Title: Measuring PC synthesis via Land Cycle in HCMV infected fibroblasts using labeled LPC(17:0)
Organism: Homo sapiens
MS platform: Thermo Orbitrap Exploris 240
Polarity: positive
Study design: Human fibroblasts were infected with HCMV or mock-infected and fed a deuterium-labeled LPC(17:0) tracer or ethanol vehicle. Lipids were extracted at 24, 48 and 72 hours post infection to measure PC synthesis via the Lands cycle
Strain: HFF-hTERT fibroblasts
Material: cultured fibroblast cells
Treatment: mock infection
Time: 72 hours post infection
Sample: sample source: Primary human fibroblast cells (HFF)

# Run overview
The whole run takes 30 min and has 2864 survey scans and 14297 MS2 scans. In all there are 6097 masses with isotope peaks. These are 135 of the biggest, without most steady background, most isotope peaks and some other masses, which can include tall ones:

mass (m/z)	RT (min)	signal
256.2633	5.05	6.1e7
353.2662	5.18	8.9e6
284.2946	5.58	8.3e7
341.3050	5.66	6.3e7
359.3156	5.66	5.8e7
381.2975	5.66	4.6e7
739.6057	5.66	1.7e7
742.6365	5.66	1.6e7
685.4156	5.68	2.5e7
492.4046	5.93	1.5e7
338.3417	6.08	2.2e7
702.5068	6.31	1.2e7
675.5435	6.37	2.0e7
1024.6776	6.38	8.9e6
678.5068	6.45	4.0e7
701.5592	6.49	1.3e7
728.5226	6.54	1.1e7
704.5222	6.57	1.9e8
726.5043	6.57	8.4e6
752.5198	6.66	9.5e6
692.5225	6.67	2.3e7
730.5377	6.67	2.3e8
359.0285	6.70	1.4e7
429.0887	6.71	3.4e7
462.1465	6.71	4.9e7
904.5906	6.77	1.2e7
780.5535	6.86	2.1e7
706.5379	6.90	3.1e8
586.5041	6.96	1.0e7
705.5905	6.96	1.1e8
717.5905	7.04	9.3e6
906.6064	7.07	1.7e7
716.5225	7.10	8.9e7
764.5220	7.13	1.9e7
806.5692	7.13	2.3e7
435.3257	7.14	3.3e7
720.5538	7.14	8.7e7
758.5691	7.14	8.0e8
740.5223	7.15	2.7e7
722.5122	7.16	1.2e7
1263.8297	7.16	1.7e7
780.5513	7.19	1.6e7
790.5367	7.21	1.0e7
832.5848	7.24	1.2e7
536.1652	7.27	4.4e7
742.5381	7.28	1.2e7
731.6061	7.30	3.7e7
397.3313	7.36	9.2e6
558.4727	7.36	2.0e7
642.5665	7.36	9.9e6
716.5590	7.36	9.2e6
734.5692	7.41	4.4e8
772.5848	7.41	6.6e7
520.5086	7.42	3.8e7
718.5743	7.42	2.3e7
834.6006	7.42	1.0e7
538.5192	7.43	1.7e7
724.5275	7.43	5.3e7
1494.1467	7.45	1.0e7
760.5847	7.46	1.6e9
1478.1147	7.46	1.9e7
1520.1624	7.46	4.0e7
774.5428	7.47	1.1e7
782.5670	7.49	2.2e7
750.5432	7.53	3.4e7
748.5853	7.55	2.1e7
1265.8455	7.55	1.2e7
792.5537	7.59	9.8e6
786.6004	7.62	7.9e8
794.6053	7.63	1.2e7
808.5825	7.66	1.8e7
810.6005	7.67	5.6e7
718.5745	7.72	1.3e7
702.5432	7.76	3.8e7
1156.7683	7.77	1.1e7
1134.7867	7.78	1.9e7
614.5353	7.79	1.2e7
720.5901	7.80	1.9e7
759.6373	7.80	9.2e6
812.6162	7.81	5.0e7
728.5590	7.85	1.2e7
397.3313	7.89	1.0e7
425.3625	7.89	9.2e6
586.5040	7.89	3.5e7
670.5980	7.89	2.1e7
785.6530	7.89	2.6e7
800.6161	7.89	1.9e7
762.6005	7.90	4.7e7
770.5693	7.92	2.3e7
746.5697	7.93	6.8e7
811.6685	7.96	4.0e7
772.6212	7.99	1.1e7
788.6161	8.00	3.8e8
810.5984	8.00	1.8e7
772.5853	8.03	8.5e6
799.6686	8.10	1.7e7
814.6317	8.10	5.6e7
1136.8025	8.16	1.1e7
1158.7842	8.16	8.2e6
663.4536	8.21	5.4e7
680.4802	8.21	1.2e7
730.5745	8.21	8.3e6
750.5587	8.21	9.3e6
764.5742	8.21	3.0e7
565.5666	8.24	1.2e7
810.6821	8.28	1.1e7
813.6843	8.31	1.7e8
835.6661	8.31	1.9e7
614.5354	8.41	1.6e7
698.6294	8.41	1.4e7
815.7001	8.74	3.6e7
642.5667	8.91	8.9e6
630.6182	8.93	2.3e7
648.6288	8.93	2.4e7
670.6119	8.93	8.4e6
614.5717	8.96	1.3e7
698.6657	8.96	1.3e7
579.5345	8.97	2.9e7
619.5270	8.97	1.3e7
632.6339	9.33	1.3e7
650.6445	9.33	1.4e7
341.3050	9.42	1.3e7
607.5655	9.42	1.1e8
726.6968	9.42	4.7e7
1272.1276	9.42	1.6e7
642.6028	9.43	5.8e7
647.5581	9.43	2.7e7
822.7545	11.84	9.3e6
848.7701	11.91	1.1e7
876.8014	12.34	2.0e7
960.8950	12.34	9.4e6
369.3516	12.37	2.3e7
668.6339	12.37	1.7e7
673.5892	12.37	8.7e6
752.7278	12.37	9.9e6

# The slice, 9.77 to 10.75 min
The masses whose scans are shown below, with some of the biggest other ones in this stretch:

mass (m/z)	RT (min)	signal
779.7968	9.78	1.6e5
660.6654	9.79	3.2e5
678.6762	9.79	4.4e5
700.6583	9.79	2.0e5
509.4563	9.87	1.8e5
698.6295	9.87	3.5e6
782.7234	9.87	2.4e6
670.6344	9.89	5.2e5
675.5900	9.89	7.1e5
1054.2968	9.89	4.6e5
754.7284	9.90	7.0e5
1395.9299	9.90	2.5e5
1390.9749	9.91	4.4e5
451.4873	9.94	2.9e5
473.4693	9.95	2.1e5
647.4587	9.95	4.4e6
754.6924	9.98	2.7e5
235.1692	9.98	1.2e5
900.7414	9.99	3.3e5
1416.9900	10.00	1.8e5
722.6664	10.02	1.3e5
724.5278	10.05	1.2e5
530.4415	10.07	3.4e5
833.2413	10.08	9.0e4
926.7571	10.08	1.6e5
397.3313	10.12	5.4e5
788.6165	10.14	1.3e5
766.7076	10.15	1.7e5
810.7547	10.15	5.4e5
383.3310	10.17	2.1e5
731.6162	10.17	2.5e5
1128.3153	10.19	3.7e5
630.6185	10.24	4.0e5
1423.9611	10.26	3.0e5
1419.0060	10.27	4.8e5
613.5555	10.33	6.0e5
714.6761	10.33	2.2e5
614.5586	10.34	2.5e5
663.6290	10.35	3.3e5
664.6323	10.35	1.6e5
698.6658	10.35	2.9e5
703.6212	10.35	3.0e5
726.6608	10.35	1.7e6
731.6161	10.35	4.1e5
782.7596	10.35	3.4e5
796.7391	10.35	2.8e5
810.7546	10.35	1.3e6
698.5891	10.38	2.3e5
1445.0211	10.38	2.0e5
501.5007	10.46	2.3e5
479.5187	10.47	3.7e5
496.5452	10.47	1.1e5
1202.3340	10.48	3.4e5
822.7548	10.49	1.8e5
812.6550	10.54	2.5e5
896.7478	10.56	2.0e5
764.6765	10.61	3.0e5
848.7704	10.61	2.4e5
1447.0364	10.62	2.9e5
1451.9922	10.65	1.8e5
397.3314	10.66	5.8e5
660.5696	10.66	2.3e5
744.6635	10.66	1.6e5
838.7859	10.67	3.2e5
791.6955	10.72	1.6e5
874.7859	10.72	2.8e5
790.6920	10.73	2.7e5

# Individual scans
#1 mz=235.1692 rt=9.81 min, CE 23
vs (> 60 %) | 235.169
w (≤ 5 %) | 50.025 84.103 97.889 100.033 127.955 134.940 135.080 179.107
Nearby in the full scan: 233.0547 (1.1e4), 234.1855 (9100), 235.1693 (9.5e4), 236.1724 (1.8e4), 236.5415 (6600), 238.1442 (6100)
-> Best ion formula, uncertain: C15H23O2+.

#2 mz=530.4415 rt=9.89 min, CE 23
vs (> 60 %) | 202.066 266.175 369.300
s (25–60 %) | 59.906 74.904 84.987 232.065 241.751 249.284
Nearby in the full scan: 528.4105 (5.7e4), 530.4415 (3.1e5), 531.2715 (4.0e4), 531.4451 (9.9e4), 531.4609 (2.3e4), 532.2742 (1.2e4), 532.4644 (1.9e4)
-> Best ion formula, uncertain: C30H60NO6+.

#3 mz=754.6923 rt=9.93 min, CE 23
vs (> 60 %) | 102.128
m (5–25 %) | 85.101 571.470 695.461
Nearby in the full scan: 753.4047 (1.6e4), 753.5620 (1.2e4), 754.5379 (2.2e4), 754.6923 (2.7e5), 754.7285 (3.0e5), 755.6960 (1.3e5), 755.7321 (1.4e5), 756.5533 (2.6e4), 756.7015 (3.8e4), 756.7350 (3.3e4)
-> Composition C46H92NO6+; not identified further. (p = 0.90).
Annotated peaks: 85.101: C6H13+

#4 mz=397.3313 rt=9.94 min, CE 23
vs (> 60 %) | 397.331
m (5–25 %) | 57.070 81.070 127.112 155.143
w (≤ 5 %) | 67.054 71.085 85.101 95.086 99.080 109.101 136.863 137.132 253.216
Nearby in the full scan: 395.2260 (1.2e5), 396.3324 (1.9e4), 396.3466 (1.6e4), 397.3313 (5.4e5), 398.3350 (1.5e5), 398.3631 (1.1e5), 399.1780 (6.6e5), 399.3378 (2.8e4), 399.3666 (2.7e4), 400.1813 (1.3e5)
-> Composition C24H45O4+; not identified further. (p = 0.99).
Annotated peaks: 57.070: C4H9+; 67.054: C5H7+; 71.085: C5H11+; 81.070: C6H9+; 85.101: C6H13+; 95.086: C7H11+; 99.080: C6H11O+; 109.101: C8H13+; 127.112: C8H15O+; 137.132: C10H17+; 155.143: C10H19O+; 253.216: C16H29O2+; 397.331: C24H45O4+ (precursor)

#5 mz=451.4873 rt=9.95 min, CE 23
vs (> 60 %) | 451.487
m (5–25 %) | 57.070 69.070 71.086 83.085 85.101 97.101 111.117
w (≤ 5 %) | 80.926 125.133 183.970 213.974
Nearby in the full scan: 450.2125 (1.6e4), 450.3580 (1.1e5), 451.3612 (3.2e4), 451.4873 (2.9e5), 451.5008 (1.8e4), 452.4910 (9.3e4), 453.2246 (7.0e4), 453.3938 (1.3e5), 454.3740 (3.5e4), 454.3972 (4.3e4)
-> Ion C31H63O+, likely [M+H]+ of C31H62O; structure open. (p = 0.92).
Annotated peaks: 57.070: C4H9+; 69.070: C5H9+; 71.086: C5H11+; 83.085: C6H11+; 85.101: C6H13+; 97.101: C7H13+; 111.117: C8H15+; 125.133: C9H17+; 451.487: C31H63O+ (precursor)
Ranked candidates for C31H62O [M+H]+: hentriacontan-6-one, CCCCCCCCCCCCCCCCCCCCCCCCCC(=O)CCCCC: 6%; hentriacontan-8-one, CCCCCCCCCCCCCCCCCCCCCCCC(=O)CCCCCCC: 5%; none of these: 89%

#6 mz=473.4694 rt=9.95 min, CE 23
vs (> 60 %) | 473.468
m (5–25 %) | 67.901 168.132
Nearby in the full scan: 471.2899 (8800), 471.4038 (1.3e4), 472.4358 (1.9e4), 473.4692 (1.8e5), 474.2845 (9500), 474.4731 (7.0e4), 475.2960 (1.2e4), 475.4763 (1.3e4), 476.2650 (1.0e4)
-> Comes out with scan 5, and together they fit one molecule, C31H62O, as [M+H]+ there and [M+Na]+ here. So this ion is probably C31H62NaO+.

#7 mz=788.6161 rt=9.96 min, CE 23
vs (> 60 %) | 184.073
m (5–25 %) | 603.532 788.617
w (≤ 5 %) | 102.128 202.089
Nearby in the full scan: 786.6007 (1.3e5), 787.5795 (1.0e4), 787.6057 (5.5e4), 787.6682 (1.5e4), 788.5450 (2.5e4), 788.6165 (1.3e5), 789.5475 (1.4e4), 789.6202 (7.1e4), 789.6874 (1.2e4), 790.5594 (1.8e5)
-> Level 3: PC 36:1 | C44H86NO8P | [M+H]+.
Annotated peaks: 184.073: C5H15NO4P+; 788.617: C44H87NO8P+ (precursor)

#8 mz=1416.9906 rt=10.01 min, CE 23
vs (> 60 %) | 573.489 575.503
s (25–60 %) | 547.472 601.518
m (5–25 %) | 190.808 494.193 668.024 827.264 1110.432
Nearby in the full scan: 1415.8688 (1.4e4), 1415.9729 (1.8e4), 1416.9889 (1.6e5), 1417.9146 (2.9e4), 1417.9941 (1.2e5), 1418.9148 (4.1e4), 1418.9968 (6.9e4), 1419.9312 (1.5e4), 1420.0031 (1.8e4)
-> Best ion formula, uncertain: C77H144NO17P2+. Some main peaks are unassigned, so the spectrum may be mixed.

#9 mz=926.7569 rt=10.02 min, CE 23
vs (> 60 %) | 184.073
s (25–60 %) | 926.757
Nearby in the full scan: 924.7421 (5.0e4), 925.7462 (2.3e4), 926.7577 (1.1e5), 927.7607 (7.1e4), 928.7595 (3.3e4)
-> Lipid: PC 46:2 (C54H104NO8P, [M+H]+).
Annotated peaks: 184.073: C5H15NO4P+; 926.757: C54H105NO8P+ (precursor)

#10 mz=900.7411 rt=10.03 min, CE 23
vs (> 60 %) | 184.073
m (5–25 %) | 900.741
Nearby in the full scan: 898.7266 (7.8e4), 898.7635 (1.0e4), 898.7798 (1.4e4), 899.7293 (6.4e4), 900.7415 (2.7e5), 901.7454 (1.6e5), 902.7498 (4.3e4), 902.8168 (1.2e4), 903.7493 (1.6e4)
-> [M+H]+ of PC 44:1, C52H102NO8P (rule-based lipid annotation).
Annotated peaks: 184.073: C5H15NO4P+; 900.741: C52H103NO8P+ (precursor)

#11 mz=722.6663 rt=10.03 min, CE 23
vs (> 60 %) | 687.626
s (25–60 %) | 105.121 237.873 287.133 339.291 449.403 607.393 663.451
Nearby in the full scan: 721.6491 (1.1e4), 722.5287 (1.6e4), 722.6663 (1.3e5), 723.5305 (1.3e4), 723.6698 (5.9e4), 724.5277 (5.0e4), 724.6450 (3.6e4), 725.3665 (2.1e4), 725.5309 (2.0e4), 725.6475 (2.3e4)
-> Ion C45H88NO5+, likely [M+NH4]+ of C45H84O5; structure open.

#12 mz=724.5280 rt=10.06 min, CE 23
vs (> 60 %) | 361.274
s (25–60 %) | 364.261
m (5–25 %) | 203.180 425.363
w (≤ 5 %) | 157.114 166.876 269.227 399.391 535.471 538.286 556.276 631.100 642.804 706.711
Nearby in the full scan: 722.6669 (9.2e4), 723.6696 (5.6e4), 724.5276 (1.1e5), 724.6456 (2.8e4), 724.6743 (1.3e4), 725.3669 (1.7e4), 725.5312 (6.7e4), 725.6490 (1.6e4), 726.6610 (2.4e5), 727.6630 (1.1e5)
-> Composition C41H75NO7P+; not identified further. (p = 1.00).
Annotated peaks: 203.180: C15H23+; 361.274: C23H37O3+; 364.261: C18H39NO4P+; 425.363: C26H49O4+; 535.471: C34H63O4+

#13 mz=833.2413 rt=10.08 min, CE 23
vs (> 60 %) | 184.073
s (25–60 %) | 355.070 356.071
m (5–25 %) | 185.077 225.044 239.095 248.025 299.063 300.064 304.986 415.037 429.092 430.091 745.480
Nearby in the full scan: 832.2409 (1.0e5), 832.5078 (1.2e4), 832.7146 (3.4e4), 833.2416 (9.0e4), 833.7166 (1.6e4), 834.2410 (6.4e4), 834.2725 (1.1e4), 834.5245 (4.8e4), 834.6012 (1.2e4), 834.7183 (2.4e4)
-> Likely siloxane background ion. (p = 0.95)

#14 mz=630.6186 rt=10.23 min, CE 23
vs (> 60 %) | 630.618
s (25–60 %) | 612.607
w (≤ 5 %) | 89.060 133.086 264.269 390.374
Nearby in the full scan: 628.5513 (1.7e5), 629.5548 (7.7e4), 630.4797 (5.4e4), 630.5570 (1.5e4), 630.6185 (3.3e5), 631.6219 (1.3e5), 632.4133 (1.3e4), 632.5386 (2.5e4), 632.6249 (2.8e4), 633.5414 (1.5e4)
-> Composition C42H80NO2+; not identified further. (p = 0.99).
Annotated peaks: 264.269: C18H34N+; 612.607: C42H78NO+ (loss of H2O); 630.618: C42H80NO2+ (precursor)

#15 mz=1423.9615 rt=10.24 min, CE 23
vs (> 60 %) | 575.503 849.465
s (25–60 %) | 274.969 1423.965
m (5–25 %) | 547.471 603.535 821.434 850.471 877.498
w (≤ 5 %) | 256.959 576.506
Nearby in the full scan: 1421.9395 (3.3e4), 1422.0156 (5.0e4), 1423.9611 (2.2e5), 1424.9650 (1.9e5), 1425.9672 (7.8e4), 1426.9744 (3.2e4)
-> Best ion formula, uncertain: C77H142NaO17P2+. Some main peaks are unassigned, so the spectrum may be mixed.

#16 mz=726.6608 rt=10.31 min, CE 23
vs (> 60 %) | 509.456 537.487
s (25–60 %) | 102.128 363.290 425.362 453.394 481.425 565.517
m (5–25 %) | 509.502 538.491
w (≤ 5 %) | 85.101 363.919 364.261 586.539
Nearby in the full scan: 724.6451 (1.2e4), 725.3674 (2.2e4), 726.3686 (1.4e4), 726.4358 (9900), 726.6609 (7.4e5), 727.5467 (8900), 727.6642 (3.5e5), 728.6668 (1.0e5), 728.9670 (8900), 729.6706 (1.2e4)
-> Composition C44H88NO6+; not identified further. (p = 0.99). Class: Glycerolipids.
Annotated peaks: 85.101: C6H13+; 363.290: C23H39O3+; 425.362: C26H49O4+; 453.394: C28H53O4+; 481.425: C30H57O4+; 509.456: C32H61O4+; 537.487: C34H65O4+; 565.517: C36H69O4+; 586.539: C35H72NO5+

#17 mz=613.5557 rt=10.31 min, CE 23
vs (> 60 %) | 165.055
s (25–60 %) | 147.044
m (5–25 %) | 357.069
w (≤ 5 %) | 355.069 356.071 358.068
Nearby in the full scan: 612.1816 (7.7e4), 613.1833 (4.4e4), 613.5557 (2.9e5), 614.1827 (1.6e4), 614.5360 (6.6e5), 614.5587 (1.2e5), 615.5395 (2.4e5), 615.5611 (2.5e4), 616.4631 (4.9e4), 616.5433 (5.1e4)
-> Tentatively Randilongin, CCCCCCCCCCCCCCCCCCCCCCCCCCCCCCCCOC(=O)C=Cc1ccc(O)cc1 or a related isomer (C41H72O3, [M+H]+). (p = 0.50).
Annotated peaks: 147.044: C9H7O2+; 165.055: C9H9O3+

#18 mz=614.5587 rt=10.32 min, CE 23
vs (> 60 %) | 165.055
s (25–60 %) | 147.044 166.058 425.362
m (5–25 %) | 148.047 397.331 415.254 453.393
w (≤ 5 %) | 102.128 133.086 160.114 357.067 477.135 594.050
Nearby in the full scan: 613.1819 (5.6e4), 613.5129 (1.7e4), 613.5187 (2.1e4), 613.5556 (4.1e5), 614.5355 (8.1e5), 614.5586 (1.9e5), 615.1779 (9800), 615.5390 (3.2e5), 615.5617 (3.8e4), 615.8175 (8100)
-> Ion C41H73O3+, likely [M+H]+ of C41H72O3; structure open. What was isolated is the M+1 isotope of that ion. (p = 0.90) The spectrum may be mixed.

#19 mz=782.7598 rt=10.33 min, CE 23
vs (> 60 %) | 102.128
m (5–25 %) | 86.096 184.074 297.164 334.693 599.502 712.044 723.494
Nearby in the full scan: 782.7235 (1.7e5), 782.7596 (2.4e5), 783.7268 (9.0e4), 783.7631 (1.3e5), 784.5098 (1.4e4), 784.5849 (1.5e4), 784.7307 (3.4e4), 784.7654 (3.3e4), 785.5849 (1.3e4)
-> Best ion formula, uncertain: C49H100NO5+. (p = 0.52)

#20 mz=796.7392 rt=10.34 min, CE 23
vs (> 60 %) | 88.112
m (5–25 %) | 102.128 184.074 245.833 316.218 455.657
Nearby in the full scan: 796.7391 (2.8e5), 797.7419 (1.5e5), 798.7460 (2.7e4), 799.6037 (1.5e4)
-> Composition C49H98NO6+; not identified further. (p = 0.96)

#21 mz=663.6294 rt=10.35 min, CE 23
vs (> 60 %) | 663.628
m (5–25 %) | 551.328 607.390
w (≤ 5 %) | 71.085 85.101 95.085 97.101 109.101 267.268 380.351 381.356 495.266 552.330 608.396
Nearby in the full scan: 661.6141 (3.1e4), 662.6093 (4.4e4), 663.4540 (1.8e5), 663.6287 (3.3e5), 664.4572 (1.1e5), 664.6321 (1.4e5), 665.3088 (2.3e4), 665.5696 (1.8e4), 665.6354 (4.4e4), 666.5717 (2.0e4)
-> No formula scored well. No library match.

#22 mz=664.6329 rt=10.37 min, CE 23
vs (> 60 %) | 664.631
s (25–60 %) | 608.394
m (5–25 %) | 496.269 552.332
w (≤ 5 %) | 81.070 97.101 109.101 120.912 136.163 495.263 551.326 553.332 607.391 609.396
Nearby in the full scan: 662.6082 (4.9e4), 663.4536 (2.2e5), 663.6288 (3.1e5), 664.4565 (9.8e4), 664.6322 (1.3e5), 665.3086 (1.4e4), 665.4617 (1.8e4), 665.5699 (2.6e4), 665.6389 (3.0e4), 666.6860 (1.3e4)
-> No formula scored well. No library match.

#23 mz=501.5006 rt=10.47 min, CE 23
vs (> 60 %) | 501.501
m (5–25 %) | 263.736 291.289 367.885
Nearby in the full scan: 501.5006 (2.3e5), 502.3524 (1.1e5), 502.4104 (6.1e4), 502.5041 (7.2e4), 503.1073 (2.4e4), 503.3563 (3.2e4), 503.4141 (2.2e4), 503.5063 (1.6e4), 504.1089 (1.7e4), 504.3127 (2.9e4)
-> Composition C33H66NaO+; not identified further. Another ion of the same compound would help confirm this.

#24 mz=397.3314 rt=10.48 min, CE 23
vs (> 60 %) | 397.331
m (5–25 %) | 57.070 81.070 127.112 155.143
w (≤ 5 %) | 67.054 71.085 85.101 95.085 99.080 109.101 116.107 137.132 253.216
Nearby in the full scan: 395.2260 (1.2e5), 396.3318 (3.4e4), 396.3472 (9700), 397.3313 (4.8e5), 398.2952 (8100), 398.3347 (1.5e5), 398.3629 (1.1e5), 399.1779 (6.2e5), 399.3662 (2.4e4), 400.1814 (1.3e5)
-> Composition C24H45O4+; not identified further. (p = 0.99). Class: Fatty Acyls.
Annotated peaks: 57.070: C4H9+; 67.054: C5H7+; 71.085: C5H11+; 81.070: C6H9+; 85.101: C6H13+; 95.085: C7H11+; 99.080: C6H11O+; 109.101: C8H13+; 127.112: C8H15O+; 137.132: C10H17+; 155.143: C10H19O+; 253.216: C16H29O2+; 397.331: C24H45O4+ (precursor)
Ranked candidates for C24H46O5 [M+H-H2O]+: [2-(hydroxymethyl)-2-(octanoyloxymethyl)butyl] decanoate, CCCCCCCCCC(=O)OCC(CC)(CO)COC(=O)CCCCCCC: 18%; none of these: 82%

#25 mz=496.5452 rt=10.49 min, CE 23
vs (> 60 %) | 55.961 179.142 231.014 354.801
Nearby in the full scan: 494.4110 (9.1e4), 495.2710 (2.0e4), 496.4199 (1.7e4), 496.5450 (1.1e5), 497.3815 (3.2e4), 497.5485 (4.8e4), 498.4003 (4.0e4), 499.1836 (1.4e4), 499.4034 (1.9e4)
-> Comes out with scan 23, and together they fit one molecule, C33H66O, as [M+Na]+ there and [M+NH4]+ here. The ion is then C33H70NO+.

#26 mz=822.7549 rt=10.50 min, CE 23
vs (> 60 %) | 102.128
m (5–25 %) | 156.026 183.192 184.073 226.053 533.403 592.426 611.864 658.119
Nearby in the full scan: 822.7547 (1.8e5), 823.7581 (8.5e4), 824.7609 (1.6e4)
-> Best ion formula, uncertain: C51H100NO6+. (p = 0.78).
Annotated peaks: 102.128: C6H16N+

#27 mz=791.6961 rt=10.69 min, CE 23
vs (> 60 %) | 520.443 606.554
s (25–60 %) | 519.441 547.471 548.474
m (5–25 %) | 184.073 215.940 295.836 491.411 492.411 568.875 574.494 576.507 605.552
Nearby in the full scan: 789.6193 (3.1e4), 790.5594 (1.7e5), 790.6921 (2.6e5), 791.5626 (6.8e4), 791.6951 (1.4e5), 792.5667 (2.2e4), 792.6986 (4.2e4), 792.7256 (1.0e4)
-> Composition C49H92NO6+; not identified further. What was isolated is the M+1 isotope of that ion.

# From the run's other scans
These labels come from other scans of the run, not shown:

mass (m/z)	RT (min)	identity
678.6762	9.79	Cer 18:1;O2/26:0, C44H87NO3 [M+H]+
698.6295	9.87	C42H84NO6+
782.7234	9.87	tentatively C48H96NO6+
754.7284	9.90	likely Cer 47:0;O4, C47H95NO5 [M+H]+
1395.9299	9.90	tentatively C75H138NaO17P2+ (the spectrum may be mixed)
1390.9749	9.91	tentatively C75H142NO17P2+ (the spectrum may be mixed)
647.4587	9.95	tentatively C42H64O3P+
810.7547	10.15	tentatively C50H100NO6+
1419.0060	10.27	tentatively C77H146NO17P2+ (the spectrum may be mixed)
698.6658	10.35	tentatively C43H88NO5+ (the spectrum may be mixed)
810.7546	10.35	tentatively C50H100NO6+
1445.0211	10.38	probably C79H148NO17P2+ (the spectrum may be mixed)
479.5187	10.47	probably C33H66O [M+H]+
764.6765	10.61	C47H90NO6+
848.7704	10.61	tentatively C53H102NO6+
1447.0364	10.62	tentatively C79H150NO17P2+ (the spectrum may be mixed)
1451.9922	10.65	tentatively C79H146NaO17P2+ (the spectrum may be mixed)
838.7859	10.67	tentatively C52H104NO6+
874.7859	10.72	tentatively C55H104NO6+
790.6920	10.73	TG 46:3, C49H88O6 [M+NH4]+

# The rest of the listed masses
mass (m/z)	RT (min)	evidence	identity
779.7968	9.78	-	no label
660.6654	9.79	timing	probably [M+H-H2O]+ of the molecule that gives 678.6762 (Cer 18:1;O2/26:0)
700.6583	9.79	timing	probably [M+Na]+ of the molecule that gives 678.6762 (Cer 18:1;O2/26:0)
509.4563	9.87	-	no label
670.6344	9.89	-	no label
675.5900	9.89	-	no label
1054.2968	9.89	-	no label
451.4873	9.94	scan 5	probably C31H62O [M+H]+
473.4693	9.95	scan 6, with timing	probably [M+Na]+ of the molecule that gives 451.4873 (C31H62O)
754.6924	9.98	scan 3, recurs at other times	C46H92NO6+ (perhaps background, or a peak's tail)
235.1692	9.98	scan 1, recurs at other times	tentatively C15H23O2+ (perhaps background, or a peak's tail)
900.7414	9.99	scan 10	PC 44:1, C52H102NO8P [M+H]+
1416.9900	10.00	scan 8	tentatively C77H144NO17P2+ (the spectrum may be mixed)
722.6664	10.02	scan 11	probably C45H84O5 [M+NH4]+
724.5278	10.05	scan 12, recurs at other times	C41H75NO7P+ (perhaps background, or a peak's tail)
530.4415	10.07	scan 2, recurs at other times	tentatively C30H60NO6+ (perhaps background, or a peak's tail)
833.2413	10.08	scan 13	probably a siloxane background ion
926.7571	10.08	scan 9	PC 46:2, C54H104NO8P [M+H]+
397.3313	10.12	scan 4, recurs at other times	C24H45O4+ (perhaps background, or a peak's tail)
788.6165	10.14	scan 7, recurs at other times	PC 36:1, C44H86NO8P [M+H]+ (perhaps background, or a peak's tail)
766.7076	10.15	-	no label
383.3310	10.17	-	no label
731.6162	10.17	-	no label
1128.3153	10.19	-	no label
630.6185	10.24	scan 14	C42H80NO2+
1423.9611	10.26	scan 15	tentatively C77H142NaO17P2+ (the spectrum may be mixed)
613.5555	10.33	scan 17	tentatively Randilongin or an isomer, C41H72O3 [M+H]+
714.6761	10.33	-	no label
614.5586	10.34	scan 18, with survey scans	probably an isotope peak of 613.5555
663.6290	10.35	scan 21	no label
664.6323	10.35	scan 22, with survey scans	probably an isotope peak of 663.6290
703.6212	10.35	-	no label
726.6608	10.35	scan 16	C44H88NO6+
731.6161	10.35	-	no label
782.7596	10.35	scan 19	tentatively C49H100NO5+
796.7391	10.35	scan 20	C49H98NO6+
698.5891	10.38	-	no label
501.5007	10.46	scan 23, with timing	probably [M+Na]+ of the molecule that gives 479.5187 (C33H66O)
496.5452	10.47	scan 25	probably C33H70NO+ (the spectrum may be mixed)
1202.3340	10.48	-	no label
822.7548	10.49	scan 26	tentatively C51H100NO6+
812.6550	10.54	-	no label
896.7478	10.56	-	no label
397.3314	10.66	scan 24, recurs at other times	C24H45O4+ (perhaps background, or a peak's tail)
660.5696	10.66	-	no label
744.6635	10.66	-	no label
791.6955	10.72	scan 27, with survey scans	probably an isotope peak of 790.6920

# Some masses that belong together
- At 9.79 min, 3 masses probably come from one molecule, Cer 18:1;O2/26:0 (C44H87NO3): 678.6762 [M+H]+, 700.6583 [M+Na]+ and 660.6654 [M+H-H2O]+.
- At 9.94 min, 2 masses probably come from one molecule, C31H62O: 451.4873 [M+H]+ and 473.4693 [M+Na]+.
- At 10.47 min, 2 masses probably come from one molecule, C33H66O: 479.5187 [M+H]+ and 501.5007 [M+Na]+.